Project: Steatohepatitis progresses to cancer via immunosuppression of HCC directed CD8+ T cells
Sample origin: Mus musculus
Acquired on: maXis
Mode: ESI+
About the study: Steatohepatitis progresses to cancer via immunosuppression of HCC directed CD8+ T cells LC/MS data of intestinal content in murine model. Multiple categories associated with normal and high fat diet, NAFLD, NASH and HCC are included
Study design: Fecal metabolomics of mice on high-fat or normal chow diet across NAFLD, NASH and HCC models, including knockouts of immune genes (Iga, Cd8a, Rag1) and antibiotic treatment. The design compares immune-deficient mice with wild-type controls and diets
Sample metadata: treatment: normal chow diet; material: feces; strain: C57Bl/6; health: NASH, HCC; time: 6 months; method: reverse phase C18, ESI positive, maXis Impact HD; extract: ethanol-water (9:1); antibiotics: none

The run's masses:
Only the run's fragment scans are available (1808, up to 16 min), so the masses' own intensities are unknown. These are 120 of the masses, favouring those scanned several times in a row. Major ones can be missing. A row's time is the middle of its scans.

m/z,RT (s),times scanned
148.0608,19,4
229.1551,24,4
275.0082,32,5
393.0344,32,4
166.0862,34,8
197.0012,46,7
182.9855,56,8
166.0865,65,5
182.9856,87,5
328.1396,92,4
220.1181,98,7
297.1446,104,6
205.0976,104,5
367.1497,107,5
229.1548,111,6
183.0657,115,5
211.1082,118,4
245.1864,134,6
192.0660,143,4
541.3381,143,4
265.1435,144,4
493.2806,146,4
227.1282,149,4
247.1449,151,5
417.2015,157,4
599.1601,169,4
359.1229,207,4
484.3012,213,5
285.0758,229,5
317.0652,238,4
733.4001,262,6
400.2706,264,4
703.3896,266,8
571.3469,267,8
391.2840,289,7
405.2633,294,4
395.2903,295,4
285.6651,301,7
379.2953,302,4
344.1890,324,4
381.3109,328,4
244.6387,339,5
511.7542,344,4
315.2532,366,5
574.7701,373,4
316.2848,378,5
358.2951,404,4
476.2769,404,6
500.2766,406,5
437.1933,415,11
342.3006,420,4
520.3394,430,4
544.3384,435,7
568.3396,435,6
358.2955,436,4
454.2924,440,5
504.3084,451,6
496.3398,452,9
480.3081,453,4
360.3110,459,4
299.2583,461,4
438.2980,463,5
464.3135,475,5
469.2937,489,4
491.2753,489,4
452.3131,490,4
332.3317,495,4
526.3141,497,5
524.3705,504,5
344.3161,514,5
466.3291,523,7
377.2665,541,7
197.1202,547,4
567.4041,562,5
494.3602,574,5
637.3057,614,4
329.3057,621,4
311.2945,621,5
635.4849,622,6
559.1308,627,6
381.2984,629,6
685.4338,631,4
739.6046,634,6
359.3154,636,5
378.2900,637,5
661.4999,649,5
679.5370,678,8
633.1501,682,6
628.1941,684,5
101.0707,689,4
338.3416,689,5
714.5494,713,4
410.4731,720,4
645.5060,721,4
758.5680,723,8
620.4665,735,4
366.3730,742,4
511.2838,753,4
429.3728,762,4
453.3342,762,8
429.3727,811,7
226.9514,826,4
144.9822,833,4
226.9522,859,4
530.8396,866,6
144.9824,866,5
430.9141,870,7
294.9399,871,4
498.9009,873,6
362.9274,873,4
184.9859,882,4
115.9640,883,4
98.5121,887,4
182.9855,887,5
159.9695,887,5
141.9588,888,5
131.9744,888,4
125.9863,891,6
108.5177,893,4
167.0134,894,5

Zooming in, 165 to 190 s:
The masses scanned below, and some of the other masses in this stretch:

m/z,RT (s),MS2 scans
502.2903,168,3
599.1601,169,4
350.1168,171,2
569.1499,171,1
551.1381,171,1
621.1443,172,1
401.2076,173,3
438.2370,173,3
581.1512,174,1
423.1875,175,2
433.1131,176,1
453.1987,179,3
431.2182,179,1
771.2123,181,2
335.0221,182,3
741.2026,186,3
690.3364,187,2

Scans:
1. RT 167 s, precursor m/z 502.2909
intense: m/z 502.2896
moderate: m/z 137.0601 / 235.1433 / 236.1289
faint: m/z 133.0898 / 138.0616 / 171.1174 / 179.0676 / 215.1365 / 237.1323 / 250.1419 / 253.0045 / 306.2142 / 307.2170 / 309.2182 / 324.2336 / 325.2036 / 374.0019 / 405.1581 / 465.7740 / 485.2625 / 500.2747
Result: Ion formula probably C27H40N3O6+.

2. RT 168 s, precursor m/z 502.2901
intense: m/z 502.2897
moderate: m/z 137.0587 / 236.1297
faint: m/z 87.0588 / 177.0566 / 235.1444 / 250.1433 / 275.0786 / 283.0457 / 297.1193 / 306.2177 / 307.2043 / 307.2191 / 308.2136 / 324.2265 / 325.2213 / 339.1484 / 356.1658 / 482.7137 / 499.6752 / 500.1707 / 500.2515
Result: Formula candidates: C27H40N3O6+, score 0.23.

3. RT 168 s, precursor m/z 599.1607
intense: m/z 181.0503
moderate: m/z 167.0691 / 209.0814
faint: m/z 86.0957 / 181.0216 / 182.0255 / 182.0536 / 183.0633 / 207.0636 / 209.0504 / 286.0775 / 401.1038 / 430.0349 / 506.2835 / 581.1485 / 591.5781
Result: Ion formula probably C26H31O16+.

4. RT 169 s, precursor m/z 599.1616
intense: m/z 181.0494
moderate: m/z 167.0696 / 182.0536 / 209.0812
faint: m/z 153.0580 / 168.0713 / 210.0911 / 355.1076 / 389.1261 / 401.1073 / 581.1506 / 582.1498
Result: Ion formula probably C26H31O16+.

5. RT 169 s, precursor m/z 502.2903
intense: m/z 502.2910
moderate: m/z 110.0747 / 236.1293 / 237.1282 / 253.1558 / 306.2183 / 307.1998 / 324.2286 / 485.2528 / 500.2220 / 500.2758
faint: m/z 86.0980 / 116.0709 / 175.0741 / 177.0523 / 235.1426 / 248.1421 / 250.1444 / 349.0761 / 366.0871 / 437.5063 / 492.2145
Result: By mass alone: 116.0709 C5H10NO2+, 86.0980 C5H12N+.

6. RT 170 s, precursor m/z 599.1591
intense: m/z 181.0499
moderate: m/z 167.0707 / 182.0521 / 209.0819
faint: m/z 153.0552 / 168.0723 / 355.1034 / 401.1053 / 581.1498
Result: Ion formula probably C26H31O16+.

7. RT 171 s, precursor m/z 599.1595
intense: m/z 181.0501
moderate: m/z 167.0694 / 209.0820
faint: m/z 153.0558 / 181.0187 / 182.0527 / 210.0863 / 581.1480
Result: Ion formula probably C26H31O16+.

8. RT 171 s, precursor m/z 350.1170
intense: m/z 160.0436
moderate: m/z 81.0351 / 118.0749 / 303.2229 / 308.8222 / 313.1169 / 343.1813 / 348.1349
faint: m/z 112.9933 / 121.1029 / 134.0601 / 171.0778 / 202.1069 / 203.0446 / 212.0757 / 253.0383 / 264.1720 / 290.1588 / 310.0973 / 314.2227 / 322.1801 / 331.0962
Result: [M+H]+ of C16H19N3O4S; a weak lead is Ampicillin, CC1(C)SC2C(NC(=O)C(N)c3ccccc3)C(=O)N2C1C(=O)O or something close to it. This scan alone may not settle the call.

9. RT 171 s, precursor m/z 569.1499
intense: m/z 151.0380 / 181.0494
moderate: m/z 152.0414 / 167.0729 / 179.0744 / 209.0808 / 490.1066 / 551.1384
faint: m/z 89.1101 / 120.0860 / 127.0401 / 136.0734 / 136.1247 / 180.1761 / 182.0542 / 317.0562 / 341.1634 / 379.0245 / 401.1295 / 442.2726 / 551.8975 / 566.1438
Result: Ion formula probably C25H29O15+.
Ranked candidates for C25H28O15 [M+H]+:
  Tarenninoside A, COc1cc(C(=O)OCC2OC(OC3OC=C(C(=O)O)C4CC=C(C(=O)O)C34)C(O)C(O)C2O)cc(OC)c1O (0.10)
  something else (0.90)

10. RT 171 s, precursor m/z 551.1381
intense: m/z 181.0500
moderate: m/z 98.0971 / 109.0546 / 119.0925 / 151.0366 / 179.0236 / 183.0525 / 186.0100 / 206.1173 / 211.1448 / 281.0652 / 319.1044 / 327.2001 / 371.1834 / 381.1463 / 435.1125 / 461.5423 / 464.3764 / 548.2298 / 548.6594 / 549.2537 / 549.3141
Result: By mass alone: 98.0971 C6H12N+.

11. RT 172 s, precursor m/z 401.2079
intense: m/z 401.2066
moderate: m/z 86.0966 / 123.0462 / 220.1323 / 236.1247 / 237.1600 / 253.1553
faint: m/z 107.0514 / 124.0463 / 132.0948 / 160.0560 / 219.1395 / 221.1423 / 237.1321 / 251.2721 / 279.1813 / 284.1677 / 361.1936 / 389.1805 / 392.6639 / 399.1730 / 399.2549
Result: Ion C22H29N2O5+, likely [M+H]+ of C22H28N2O5; structure open. Likely class: Phenols. This scan alone may not settle the call.
Ranked candidates for C22H28N2O5 [M+H]+:
  O=C(CCc1ccc(O)cc1)NCCCCNC(=O)CCc1ccc(O)c(O)c1 (in silico) (0.20)
  something else (0.80)

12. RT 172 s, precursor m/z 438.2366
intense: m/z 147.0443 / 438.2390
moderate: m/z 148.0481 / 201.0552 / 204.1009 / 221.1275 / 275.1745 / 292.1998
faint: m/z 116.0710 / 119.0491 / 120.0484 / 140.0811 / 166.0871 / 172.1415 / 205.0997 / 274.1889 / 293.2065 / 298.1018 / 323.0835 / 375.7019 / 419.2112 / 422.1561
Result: Likely Dicoumaroyl Spermidine, O=C(C=Cc1ccc(O)cc1)NCCCCNCCCNC(=O)C=Cc1ccc(O)cc1 (C25H31N3O4, [M+H]+).
Ranked candidates for C25H31N3O4 [M+H]+:
  Dicoumaroyl Spermidine, O=C(C=Cc1ccc(O)cc1)NCCCCNCCCNC(=O)C=Cc1ccc(O)cc1 (0.81)
  something else (0.19)

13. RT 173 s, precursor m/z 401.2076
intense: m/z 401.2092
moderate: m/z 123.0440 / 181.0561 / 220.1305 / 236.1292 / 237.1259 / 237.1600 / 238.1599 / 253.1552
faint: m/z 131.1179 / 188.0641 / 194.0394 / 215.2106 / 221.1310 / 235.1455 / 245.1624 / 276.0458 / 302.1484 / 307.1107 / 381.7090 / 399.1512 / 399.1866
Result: Ion C22H29N2O5+, likely [M+H]+ of C22H28N2O5; structure open. Likely class: Phenols. This scan alone may not settle the call.
Ranked candidates for C22H28N2O5 [M+H]+:
  O=C(CCc1ccc(O)cc1)NCCCCNC(=O)CCc1ccc(O)c(O)c1 (in silico) (0.18)
  something else (0.82)

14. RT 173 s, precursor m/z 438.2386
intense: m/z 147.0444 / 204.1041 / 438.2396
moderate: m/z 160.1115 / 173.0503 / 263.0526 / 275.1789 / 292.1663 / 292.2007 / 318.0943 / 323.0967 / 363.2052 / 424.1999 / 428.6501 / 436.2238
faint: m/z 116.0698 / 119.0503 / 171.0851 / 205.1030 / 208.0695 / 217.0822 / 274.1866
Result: Ion formula probably C25H32N3O4+.

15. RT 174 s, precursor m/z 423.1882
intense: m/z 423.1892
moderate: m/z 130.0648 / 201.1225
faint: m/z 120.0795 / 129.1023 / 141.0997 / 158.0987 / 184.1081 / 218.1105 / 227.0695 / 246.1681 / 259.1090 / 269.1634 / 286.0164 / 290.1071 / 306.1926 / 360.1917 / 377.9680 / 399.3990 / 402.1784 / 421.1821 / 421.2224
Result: Comes out with scan 11, and together they fit one molecule, C22H28N2O5, as [M+H]+ there and [M+Na]+ here. So this ion is probably C22H28N2NaO5+.

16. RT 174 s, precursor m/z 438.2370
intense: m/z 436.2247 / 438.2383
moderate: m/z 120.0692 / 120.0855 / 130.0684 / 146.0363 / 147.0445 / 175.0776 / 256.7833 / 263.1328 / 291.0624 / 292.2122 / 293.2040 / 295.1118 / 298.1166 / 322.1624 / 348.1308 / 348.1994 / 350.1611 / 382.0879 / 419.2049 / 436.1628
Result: Ion formula probably C25H32N3O4+. This scan alone may not settle the call.

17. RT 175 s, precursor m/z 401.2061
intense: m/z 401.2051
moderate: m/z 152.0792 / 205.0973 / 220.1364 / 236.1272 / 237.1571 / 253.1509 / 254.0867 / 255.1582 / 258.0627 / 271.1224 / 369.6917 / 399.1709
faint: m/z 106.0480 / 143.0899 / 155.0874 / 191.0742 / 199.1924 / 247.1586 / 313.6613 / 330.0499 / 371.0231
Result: Ion formula probably C22H29N2O5+. This scan alone may not settle the call.

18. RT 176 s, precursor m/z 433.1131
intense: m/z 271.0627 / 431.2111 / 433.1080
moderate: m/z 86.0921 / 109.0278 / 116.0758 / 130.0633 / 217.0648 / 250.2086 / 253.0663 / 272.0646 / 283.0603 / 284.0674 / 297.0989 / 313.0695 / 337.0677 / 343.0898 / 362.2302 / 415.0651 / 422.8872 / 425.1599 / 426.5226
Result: Ion formula probably C21H21O10+.

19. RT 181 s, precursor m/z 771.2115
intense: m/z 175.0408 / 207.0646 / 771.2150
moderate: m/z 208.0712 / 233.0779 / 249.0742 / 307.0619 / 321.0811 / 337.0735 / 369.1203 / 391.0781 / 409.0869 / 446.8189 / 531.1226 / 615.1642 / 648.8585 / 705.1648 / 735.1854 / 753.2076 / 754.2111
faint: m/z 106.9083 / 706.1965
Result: Ion formula probably C37H39O18+.

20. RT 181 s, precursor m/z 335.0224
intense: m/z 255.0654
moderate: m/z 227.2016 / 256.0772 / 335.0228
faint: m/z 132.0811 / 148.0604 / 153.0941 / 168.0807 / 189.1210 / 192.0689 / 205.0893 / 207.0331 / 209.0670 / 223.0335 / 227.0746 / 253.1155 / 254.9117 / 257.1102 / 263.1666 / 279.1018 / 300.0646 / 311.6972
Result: Precursor loses SO3 to 255.0654. By mass alone: 132.0811 C9H10N+.

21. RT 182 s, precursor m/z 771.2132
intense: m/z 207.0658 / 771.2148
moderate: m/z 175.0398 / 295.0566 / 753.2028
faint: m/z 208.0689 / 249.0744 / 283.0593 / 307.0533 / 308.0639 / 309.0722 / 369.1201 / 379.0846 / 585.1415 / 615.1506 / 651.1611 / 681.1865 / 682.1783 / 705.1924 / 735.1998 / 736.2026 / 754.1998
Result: Ion formula probably C37H39O18+.

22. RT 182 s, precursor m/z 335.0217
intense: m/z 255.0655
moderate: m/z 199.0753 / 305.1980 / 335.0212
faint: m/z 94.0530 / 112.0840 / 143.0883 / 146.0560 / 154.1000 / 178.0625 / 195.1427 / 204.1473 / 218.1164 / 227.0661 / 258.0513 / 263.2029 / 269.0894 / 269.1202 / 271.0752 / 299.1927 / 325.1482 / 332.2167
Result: Formula candidates: C15H11O7S+, score 0.09. Precursor loses SO3 to 255.0655.

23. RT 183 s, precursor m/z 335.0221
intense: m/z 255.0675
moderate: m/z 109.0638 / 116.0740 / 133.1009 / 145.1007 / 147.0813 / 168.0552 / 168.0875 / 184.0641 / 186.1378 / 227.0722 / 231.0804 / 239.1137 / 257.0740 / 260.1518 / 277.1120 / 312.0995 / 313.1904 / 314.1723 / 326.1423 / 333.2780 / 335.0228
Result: Precursor loses SO3 to 255.0675.

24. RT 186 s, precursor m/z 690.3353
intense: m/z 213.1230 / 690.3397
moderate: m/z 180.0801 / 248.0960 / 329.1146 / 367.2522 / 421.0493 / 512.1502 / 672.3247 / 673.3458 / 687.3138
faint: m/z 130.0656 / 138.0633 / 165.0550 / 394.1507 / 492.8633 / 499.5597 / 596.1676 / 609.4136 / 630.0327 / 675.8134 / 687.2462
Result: Precursor loses H2O to 672.3247. By mass alone: 130.0656 C9H8N+.

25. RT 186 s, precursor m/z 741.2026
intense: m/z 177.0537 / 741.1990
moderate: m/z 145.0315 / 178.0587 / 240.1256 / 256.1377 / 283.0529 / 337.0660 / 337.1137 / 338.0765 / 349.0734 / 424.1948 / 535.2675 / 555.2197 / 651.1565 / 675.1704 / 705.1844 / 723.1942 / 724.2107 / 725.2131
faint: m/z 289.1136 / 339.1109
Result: Precursor loses H2O to 723.1942, 2 H2O to 705.1844.

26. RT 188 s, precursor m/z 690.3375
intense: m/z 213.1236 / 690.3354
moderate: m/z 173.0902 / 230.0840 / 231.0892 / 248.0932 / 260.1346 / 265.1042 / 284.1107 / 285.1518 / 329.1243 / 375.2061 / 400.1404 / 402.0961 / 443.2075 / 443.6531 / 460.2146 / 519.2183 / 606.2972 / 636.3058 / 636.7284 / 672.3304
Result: Formula candidates: C38H48N3O9+, score 0.30. Precursor loses H2O to 672.3304, 3 H2O to 636.3058.

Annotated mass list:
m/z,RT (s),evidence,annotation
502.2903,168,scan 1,tentatively C27H40N3O6+
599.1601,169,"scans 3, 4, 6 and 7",tentatively C26H31O16+
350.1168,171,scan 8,"tentatively Ampicillin or an isomer, C16H19N3O4S [M+H]+"
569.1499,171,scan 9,tentatively C25H29O15+
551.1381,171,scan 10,not assigned
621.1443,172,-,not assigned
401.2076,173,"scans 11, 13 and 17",probably C22H28N2O5 [M+H]+
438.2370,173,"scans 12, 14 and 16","likely Dicoumaroyl Spermidine, C25H31N3O4 [M+H]+"
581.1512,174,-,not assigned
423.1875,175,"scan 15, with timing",probably [M+Na]+ of the molecule that gives 401.2076 (C22H28N2O5)
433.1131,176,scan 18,tentatively C21H21O10+
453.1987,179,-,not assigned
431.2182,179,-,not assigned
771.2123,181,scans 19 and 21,tentatively C37H39O18+
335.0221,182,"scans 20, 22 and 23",not assigned
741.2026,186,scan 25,not assigned
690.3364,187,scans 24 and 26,not assigned

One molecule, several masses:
- At 173 s, 2 masses probably come from one molecule, C22H28N2O5: 401.2076 [M+H]+ and 423.1875 [M+Na]+.